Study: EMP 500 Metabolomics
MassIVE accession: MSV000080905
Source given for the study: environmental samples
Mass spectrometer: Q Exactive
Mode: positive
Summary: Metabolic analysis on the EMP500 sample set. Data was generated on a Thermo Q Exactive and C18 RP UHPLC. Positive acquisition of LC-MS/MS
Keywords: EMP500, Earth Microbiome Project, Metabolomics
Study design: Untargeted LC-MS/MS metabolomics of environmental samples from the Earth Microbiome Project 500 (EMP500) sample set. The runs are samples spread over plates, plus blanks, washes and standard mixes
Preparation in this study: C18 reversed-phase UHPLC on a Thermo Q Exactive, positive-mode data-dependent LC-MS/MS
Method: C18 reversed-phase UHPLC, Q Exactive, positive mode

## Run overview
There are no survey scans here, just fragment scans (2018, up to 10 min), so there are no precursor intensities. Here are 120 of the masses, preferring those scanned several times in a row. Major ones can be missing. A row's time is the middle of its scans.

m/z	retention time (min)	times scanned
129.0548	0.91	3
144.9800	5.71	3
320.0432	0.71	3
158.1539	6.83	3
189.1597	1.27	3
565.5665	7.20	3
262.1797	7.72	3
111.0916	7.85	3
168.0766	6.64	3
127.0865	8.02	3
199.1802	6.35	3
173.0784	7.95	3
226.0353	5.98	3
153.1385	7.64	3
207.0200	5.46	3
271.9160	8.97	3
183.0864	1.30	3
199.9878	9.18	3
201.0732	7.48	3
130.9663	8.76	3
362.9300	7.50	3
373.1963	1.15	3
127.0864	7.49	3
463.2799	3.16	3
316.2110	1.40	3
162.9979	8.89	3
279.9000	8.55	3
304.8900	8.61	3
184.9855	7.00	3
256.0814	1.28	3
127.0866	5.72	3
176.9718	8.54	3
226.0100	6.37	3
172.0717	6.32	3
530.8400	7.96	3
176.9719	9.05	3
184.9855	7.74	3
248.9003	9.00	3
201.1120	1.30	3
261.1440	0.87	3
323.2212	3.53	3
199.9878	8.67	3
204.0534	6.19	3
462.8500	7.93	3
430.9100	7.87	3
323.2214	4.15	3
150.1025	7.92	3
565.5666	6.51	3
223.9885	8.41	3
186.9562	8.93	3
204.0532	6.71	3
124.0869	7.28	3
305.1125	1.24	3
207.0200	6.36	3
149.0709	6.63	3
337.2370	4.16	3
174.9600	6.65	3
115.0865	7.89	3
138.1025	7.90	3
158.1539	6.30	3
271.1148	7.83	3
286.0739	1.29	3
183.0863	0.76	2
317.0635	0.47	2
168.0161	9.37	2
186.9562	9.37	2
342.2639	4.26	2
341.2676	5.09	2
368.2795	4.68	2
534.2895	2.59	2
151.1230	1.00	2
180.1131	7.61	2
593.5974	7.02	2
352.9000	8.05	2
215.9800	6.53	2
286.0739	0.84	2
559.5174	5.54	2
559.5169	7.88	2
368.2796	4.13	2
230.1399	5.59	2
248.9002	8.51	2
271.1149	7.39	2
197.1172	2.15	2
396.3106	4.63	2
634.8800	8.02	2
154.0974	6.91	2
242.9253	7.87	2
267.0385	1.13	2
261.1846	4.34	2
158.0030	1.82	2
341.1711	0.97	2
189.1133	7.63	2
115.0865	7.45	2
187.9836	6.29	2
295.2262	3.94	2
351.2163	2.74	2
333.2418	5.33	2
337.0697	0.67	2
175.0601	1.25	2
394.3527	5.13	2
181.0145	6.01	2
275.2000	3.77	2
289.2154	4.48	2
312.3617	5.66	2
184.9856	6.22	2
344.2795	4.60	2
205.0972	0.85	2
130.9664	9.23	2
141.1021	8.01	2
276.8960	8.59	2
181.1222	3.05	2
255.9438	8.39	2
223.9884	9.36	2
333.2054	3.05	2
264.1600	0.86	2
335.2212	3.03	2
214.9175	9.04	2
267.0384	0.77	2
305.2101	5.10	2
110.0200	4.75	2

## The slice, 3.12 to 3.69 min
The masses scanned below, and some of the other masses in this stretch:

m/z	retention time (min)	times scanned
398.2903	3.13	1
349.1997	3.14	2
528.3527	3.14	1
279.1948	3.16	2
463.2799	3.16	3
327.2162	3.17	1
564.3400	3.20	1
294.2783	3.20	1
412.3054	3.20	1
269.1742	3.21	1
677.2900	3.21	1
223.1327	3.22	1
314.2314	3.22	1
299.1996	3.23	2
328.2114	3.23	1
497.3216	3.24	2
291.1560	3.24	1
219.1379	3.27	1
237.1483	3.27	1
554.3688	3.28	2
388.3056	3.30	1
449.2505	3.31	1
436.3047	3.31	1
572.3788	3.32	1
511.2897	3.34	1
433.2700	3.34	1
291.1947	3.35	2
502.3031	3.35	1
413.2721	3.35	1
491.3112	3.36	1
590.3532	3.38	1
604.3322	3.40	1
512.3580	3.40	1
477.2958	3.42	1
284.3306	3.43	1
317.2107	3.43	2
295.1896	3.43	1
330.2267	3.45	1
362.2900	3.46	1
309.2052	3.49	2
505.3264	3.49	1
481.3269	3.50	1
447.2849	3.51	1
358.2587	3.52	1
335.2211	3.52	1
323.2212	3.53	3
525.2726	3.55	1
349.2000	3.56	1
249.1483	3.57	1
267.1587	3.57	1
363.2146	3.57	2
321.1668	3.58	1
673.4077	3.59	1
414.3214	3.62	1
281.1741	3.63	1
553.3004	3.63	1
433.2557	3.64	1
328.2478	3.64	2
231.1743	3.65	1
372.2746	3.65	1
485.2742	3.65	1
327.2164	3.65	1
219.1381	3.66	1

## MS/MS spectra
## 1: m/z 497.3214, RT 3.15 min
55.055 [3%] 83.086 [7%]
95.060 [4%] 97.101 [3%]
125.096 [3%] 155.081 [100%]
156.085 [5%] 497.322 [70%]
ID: Ion formula probably C26H45N2O7+. Another ion of the same compound would help confirm this.
Assigned peaks: 83.086 C6H11+; 155.081 C7H11N2O2+; 497.322 C26H45N2O7+ precursor

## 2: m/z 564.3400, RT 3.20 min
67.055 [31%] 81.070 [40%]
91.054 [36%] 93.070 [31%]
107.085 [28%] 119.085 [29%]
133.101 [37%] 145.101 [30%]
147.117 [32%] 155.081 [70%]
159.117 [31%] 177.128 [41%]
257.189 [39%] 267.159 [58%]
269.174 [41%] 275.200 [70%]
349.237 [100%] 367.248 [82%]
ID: Likely formula C27H46O11 ([M+NH4]+, ion C27H50NO11+).
Assigned peaks: 67.055 C5H7+; 81.070 C6H9+; 91.054 C7H7+; 93.070 C7H9+; 107.085 C8H11+; 119.085 C9H11+; 133.101 C10H13+; 145.101 C11H13+; 147.117 C11H15+; 159.117 C12H15+; 177.128 C12H17O+; 257.189 C18H25O+; 267.159 C15H23O4+; 269.174 C15H25O4+; 275.200 C18H27O2+; 367.248 C21H35O5+

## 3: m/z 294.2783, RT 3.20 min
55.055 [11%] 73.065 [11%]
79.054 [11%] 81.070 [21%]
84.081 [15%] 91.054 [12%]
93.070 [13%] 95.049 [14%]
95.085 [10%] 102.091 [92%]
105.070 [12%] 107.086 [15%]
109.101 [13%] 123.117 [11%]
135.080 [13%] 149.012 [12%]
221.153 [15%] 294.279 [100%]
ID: Ion formula probably C19H36NO+.
Assigned peaks: 55.055 C4H7+; 73.065 C4H9O+; 79.054 C6H7+; 81.070 C6H9+; 91.054 C7H7+; 93.070 C7H9+; 95.049 C6H7O+; 95.085 C7H11+; 105.070 C8H9+; 107.086 C8H11+; 109.101 C8H13+; 123.117 C9H15+; 135.080 C9H11O+; 294.279 C19H36NO+ precursor

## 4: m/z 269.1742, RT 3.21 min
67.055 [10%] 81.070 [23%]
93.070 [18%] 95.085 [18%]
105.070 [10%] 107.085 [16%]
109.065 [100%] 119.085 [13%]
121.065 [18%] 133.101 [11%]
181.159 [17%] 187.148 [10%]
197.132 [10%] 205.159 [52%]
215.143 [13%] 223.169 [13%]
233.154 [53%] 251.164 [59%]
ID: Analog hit: FA 18:2;O3 | [M+H-H2O]+ | delta -42.0470 | -C3H6. That gives C15H25O4+. The link is tentative.
Assigned peaks: 67.055 C5H7+; 81.070 C6H9+; 93.070 C7H9+; 95.085 C7H11+; 105.070 C8H9+; 107.085 C8H11+; 109.065 C7H9O+; 119.085 C9H11+; 121.065 C8H9O+; 133.101 C10H13+; 187.148 C14H19+; 197.132 C15H17+; 215.143 C15H19O+; 233.154 C15H21O2+; 251.164 C15H23O3+

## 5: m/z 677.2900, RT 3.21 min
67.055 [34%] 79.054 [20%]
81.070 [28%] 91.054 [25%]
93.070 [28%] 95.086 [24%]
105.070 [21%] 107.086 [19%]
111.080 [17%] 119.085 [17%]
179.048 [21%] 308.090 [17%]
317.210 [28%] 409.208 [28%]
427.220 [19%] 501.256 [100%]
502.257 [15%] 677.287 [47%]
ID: By mass alone: 119.085 C9H11+, 107.086 C8H11+, 105.070 C8H9+, 95.086 C7H11+, 93.070 C7H9+, 91.054 C7H7+, 81.070 C6H9+, 79.054 C6H7+, 67.055 C5H7+. Commonly read as 91.054 (benzyl or tropylium), though other structures fit.

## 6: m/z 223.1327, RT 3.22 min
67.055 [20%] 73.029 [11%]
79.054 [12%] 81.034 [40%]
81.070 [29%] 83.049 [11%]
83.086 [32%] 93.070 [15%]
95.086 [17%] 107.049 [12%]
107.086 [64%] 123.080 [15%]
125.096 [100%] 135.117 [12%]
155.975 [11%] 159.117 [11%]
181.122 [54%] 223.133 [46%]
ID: Likely formula C13H18O3 ([M+H]+, ion C13H19O3+).
Assigned peaks: 67.055 C5H7+; 73.029 C3H5O2+; 79.054 C6H7+; 81.034 C5H5O+; 81.070 C6H9+; 83.049 C5H7O+; 83.086 C6H11+; 93.070 C7H9+; 95.086 C7H11+; 107.049 C7H7O+; 107.086 C8H11+; 123.080 C8H11O+; 125.096 C8H13O+; 135.117 C10H15+; 159.117 C12H15+; 181.122 C11H17O2+; 223.133 C13H19O3+ precursor

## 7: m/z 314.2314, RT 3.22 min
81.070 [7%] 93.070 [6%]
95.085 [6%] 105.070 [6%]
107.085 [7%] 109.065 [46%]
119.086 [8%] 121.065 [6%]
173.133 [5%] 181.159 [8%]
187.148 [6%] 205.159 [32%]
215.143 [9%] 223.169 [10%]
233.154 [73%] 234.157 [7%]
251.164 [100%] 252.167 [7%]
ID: Likely formula C17H28O4 ([M+NH4]+, ion C17H32NO4+).
Assigned peaks: 81.070 C6H9+; 93.070 C7H9+; 95.085 C7H11+; 105.070 C8H9+; 107.085 C8H11+; 109.065 C7H9O+; 119.086 C9H11+; 121.065 C8H9O+; 181.159 C12H21O+; 187.148 C14H19+; 205.159 C14H21O+; 215.143 C15H19O+; 223.169 C14H23O2+; 233.154 C15H21O2+; 251.164 C15H23O3+

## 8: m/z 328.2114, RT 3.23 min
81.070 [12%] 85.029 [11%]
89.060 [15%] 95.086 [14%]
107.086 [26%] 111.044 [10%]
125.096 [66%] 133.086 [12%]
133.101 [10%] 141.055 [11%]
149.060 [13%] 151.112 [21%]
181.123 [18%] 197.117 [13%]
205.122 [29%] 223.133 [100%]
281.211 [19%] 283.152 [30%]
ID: Likely formula C17H26O5 ([M+NH4]+, ion C17H30NO5+).
Assigned peaks: 81.070 C6H9+; 85.029 C4H5O2+; 95.086 C7H11+; 107.086 C8H11+; 111.044 C6H7O2+; 125.096 C8H13O+; 133.101 C10H13+; 141.055 C7H9O3+; 149.060 C9H9O2+; 151.112 C10H15O+; 181.123 C11H17O2+; 197.117 C11H17O3+; 223.133 C13H19O3+

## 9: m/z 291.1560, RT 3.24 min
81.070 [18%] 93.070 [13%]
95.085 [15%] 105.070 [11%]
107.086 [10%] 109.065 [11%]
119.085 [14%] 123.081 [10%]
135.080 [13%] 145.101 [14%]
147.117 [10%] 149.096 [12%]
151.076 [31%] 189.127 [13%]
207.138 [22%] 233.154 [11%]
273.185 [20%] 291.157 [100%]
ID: Ion formula C15H24NaO4+; adduct and structure open. Another ion of the same compound would help confirm this.
Assigned peaks: 81.070 C6H9+; 93.070 C7H9+; 95.085 C7H11+; 105.070 C8H9+; 107.086 C8H11+; 109.065 C7H9O+; 119.085 C9H11+; 123.081 C8H11O+; 135.080 C9H11O+; 145.101 C11H13+; 147.117 C11H15+; 149.096 C10H13O+; 151.076 C9H11O2+; 189.127 C13H17O+; 207.138 C13H19O2+; 233.154 C15H21O2+; 291.157 C15H24NaO4+ precursor

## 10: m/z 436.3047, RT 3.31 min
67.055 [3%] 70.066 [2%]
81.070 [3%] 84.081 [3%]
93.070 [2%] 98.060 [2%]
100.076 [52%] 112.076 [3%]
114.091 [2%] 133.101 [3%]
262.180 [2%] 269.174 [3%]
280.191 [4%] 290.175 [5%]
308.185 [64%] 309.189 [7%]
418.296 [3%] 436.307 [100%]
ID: Ion formula probably C25H42NO5+.
Assigned peaks: 67.055 C5H7+; 81.070 C6H9+; 84.081 C5H10N+; 100.076 C5H10NO+; 112.076 C6H10NO+; 133.101 C10H13+; 269.174 C15H25O4+; 280.191 C16H26NO3+; 290.175 C17H24NO3+; 308.185 C17H26NO4+; 436.307 C25H42NO5+ precursor

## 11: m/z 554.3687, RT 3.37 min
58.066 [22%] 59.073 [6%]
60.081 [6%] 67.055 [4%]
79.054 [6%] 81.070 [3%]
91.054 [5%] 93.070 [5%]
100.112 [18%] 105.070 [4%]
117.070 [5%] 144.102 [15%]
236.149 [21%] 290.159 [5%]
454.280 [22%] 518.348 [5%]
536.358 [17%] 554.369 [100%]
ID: Ion formula probably C30H52NO8+.
Assigned peaks: 58.066 C3H8N+; 60.081 C3H10N+; 67.055 C5H7+; 79.054 C6H7+; 81.070 C6H9+; 91.054 C7H7+; 93.070 C7H9+; 100.112 C6H14N+; 105.070 C8H9+; 117.070 C9H9+; 144.102 C7H14NO2+; 236.149 C10H22NO5+; 290.159 C13H24NO6+; 454.280 C24H40NO7+; 518.348 C30H48NO6+; 536.358 C30H50NO7+; 554.369 C30H52NO8+ precursor

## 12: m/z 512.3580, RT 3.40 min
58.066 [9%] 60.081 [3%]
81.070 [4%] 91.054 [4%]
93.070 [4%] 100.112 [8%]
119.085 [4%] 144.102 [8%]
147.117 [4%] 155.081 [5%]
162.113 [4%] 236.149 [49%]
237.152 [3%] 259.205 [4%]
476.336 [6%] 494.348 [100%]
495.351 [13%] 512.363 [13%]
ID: Likely formula C28H49NO7 ([M+H]+, ion C28H50NO7+).
Assigned peaks: 58.066 C3H8N+; 100.112 C6H14N+; 119.085 C9H11+; 144.102 C7H14NO2+; 236.149 C10H22NO5+; 476.336 C28H46NO5+; 494.348 C28H48NO6+; 512.363 C28H50NO7+ precursor

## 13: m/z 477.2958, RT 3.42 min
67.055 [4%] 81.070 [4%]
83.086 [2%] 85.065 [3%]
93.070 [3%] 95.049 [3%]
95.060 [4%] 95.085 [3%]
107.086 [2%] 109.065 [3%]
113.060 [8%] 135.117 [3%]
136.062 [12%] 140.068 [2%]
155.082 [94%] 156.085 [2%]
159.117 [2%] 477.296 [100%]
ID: Ion formula probably C29H42NaO4+. Another ion of the same compound would help confirm this. Much of the strong signal is not assigned to this ion.

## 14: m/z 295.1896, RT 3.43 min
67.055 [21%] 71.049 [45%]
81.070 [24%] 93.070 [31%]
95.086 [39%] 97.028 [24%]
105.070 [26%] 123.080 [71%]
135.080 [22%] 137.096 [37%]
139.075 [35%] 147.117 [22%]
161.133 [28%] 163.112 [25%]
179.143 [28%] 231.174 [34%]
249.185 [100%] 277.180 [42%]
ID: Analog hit: FA 18:2;O3 | [M+H-2H2O]+ | delta +1.9793 | +O -CH2. Ion formula C17H27O4+. The scaffold is a hypothesis.
Assigned peaks: 67.055 C5H7+; 71.049 C4H7O+; 81.070 C6H9+; 93.070 C7H9+; 95.086 C7H11+; 97.028 C5H5O2+; 105.070 C8H9+; 123.080 C8H11O+; 135.080 C9H11O+; 137.096 C9H13O+; 139.075 C8H11O2+; 147.117 C11H15+; 161.133 C12H17+; 163.112 C11H15O+; 231.174 C16H23O+; 249.185 C16H25O2+; 277.180 C17H25O3+

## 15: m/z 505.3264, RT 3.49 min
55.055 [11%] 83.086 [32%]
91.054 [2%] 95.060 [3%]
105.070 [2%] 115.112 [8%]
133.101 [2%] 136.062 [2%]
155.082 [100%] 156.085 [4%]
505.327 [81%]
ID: Ranked ion formulas (unconfirmed): C28H45N2O6+, score 0.46. By mass alone: 83.086 C6H11+, 55.055 C4H7+.

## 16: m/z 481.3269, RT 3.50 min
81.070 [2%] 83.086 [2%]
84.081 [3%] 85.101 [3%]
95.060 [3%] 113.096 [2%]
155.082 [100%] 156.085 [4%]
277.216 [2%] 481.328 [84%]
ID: Ranked ion formulas (unconfirmed): C26H45N2O6+, score 0.45.

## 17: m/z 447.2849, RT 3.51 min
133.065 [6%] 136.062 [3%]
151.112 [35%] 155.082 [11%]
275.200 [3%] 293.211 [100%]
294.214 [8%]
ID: Ion formula probably C25H39N2O5+.
Assigned peaks: 133.065 C9H9O+; 151.112 C10H15O+; 155.082 C7H11N2O2+; 293.211 C18H29O3+

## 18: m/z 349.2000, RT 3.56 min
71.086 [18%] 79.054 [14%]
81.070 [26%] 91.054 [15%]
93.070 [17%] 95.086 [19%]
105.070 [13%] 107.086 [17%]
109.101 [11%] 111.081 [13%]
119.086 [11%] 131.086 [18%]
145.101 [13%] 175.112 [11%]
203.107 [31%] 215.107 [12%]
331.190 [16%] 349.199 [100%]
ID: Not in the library, but it fragments like 9-hydroxy-1,4a-dimethyl-7-propan-2-yl-2,3,4,9,10,10a-hexahydrophenanthrene-1-carboxylic acid (CC(C)c1ccc2c(c1)C(O)CC1C(C)(C(=O)O)CCCC21C) offset by +31.9898 = +O2. So [M+H]+ of C20H28O5. The scaffold is a hypothesis.
Assigned peaks: 79.054 C6H7+; 81.070 C6H9+; 91.054 C7H7+; 93.070 C7H9+; 95.086 C7H11+; 105.070 C8H9+; 107.086 C8H11+; 109.101 C8H13+; 119.086 C9H11+; 131.086 C10H11+; 145.101 C11H13+; 175.112 C12H15O+; 203.107 C13H15O2+; 215.107 C14H15O2+; 349.199 C20H29O5+ precursor

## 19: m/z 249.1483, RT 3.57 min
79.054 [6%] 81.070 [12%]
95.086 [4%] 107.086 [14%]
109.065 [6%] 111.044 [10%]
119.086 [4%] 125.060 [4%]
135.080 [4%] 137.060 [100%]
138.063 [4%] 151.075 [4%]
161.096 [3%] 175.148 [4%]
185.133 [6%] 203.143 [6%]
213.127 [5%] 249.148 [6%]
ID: Ion formula C15H21O3+; adduct and structure open.
Assigned peaks: 79.054 C6H7+; 81.070 C6H9+; 107.086 C8H11+; 109.065 C7H9O+; 111.044 C6H7O2+; 125.060 C7H9O2+; 137.060 C8H9O2+; 151.075 C9H11O2+; 185.133 C14H17+; 203.143 C14H19O+; 213.127 C15H17O+; 249.148 C15H21O3+ precursor

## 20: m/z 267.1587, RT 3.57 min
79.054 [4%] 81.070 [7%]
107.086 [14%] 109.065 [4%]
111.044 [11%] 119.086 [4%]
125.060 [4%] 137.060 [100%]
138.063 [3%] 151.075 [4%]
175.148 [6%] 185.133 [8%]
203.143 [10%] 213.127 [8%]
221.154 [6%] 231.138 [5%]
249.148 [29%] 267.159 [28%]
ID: Ion formula C15H23O4+; adduct and structure open.
Assigned peaks: 79.054 C6H7+; 81.070 C6H9+; 107.086 C8H11+; 109.065 C7H9O+; 111.044 C6H7O2+; 125.060 C7H9O2+; 137.060 C8H9O2+; 175.148 C13H19+; 185.133 C14H17+; 203.143 C14H19O+; 213.127 C15H17O+; 221.154 C14H21O2+; 231.138 C15H19O2+; 249.148 C15H21O3+; 267.159 C15H23O4+ precursor

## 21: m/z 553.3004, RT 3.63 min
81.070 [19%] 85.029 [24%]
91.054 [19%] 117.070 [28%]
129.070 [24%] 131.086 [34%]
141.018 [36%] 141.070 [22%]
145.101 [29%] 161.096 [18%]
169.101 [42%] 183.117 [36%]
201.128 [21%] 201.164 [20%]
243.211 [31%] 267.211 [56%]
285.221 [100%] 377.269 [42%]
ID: Ion formula C29H45O10+; adduct and structure open.
Assigned peaks: 81.070 C6H9+; 85.029 C4H5O2+; 91.054 C7H7+; 117.070 C9H9+; 129.070 C10H9+; 131.086 C10H11+; 141.018 C6H5O4+; 141.070 C11H9+; 145.101 C11H13+; 161.096 C11H13O+; 169.101 C13H13+; 183.117 C14H15+; 201.128 C14H17O+; 201.164 C15H21+; 243.211 C18H27+; 267.211 C20H27+; 285.221 C20H29O+; 377.269 C23H37O4+

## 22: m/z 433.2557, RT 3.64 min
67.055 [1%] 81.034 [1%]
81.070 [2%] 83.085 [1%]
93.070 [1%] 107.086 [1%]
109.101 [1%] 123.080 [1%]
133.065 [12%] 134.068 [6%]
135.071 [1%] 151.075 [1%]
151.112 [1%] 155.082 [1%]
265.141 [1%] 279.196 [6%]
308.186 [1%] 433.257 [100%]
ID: Ion formula probably C23H38NaO6+. Another ion of the same compound would help confirm this.
Assigned peaks: 67.055 C5H7+; 81.034 C5H5O+; 81.070 C6H9+; 83.085 C6H11+; 93.070 C7H9+; 107.086 C8H11+; 109.101 C8H13+; 123.080 C8H11O+; 133.065 C9H9O+; 151.075 C9H11O2+; 151.112 C10H15O+; 265.141 C13H22NaO4+; 279.196 C17H27O3+; 433.257 C23H38NaO6+ precursor

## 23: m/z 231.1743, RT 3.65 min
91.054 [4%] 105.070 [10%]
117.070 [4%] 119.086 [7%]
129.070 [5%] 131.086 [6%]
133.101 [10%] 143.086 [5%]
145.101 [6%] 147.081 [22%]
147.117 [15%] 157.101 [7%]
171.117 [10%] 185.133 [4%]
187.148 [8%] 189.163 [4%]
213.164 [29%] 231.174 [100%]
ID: Ion formula C16H23O+; adduct and structure open.
Assigned peaks: 91.054 C7H7+; 105.070 C8H9+; 117.070 C9H9+; 119.086 C9H11+; 129.070 C10H9+; 131.086 C10H11+; 133.101 C10H13+; 143.086 C11H11+; 145.101 C11H13+; 147.081 C10H11O+; 147.117 C11H15+; 157.101 C12H13+; 171.117 C13H15+; 185.133 C14H17+; 187.148 C14H19+; 189.163 C14H21+; 213.164 C16H21+; 231.174 C16H23O+ precursor

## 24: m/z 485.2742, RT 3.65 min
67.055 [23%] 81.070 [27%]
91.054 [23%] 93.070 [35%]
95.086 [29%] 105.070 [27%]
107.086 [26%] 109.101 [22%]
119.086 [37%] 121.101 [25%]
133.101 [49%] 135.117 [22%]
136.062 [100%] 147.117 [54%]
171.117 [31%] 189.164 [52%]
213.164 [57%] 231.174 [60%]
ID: Ion formula C25H41O9+; adduct and structure open.
Assigned peaks: 67.055 C5H7+; 81.070 C6H9+; 91.054 C7H7+; 93.070 C7H9+; 95.086 C7H11+; 105.070 C8H9+; 107.086 C8H11+; 109.101 C8H13+; 119.086 C9H11+; 121.101 C9H13+; 133.101 C10H13+; 135.117 C10H15+; 147.117 C11H15+; 171.117 C13H15+; 189.164 C14H21+; 213.164 C16H21+; 231.174 C16H23O+

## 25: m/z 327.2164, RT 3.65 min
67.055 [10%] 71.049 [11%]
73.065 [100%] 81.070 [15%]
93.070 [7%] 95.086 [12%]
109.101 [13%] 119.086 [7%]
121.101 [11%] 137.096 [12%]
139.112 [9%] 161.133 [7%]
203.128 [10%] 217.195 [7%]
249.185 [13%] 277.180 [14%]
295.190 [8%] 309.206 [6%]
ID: Ion formula C18H31O5+; adduct and structure open.
Assigned peaks: 67.055 C5H7+; 71.049 C4H7O+; 73.065 C4H9O+; 81.070 C6H9+; 93.070 C7H9+; 95.086 C7H11+; 109.101 C8H13+; 119.086 C9H11+; 121.101 C9H13+; 137.096 C9H13O+; 139.112 C9H15O+; 161.133 C12H17+; 203.128 C10H19O4+; 217.195 C16H25+; 249.185 C16H25O2+; 277.180 C17H25O3+; 295.190 C17H27O4+; 309.206 C18H29O4+

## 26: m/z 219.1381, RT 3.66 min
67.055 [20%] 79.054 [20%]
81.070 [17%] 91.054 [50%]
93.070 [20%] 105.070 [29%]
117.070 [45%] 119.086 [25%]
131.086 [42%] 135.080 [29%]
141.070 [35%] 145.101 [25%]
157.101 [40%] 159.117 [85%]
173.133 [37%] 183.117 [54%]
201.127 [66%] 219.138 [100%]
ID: Ion formula C14H19O2+; adduct and structure open.
Assigned peaks: 67.055 C5H7+; 79.054 C6H7+; 81.070 C6H9+; 91.054 C7H7+; 93.070 C7H9+; 105.070 C8H9+; 117.070 C9H9+; 119.086 C9H11+; 131.086 C10H11+; 135.080 C9H11O+; 141.070 C11H9+; 145.101 C11H13+; 157.101 C12H13+; 159.117 C12H15+; 173.133 C13H17+; 183.117 C14H15+; 201.127 C14H17O+; 219.138 C14H19O2+ precursor

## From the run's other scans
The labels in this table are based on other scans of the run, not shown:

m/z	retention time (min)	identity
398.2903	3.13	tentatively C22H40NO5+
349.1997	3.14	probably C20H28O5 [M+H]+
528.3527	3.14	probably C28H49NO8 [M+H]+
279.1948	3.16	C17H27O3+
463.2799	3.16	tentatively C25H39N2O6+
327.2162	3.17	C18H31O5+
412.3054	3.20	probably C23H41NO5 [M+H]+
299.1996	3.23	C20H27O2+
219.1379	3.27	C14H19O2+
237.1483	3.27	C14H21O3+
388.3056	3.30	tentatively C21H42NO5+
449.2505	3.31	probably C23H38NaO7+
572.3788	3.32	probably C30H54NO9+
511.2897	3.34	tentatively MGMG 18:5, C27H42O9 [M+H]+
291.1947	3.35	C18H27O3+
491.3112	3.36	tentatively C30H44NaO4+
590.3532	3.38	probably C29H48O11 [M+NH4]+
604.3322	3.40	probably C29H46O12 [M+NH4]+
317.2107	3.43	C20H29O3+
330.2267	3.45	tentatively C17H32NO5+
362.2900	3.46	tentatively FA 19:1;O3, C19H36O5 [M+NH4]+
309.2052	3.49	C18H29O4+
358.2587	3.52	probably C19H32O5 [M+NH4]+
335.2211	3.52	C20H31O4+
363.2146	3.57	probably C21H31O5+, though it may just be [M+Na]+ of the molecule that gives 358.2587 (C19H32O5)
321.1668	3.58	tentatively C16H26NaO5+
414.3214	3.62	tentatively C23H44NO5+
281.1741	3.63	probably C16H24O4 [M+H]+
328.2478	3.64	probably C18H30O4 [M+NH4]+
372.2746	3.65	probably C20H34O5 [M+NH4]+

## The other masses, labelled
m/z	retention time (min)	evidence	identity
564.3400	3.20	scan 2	probably C27H46O11 [M+NH4]+
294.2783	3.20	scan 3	tentatively C19H36NO+
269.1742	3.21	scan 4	C15H25O4+
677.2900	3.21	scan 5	no label
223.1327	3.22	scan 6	probably C13H18O3 [M+H]+
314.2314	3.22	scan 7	probably C17H28O4 [M+NH4]+
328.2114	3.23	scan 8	probably C17H26O5 [M+NH4]+
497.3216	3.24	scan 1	tentatively C26H45N2O7+
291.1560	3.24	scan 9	probably C15H24NaO4+
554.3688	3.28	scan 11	tentatively C30H52NO8+
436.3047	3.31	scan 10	tentatively C25H42NO5+
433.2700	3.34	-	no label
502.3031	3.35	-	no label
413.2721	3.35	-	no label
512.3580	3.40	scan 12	probably C28H49NO7 [M+H]+
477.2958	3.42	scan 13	tentatively C29H42NaO4+ (the spectrum may be mixed)
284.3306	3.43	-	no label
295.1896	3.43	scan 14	C17H27O4+
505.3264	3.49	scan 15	no label
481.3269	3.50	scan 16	no label
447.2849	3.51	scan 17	tentatively C25H39N2O5+
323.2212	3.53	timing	probably [M+H-H2O]+ of the molecule that gives 358.2587 (C19H32O5)
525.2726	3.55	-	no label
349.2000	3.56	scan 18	probably C20H28O5 [M+H]+
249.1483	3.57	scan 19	C15H21O3+
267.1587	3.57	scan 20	C15H23O4+
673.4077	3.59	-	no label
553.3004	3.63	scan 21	C29H45O10+
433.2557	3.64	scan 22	tentatively C23H38NaO6+
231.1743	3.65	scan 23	C16H23O+
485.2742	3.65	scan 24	C25H41O9+
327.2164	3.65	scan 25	C18H31O5+
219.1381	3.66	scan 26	C14H19O2+

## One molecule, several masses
- At 3.52 min, 2 masses probably come from one molecule, C19H32O5: 358.2587 [M+NH4]+ and 323.2212 [M+H-H2O]+.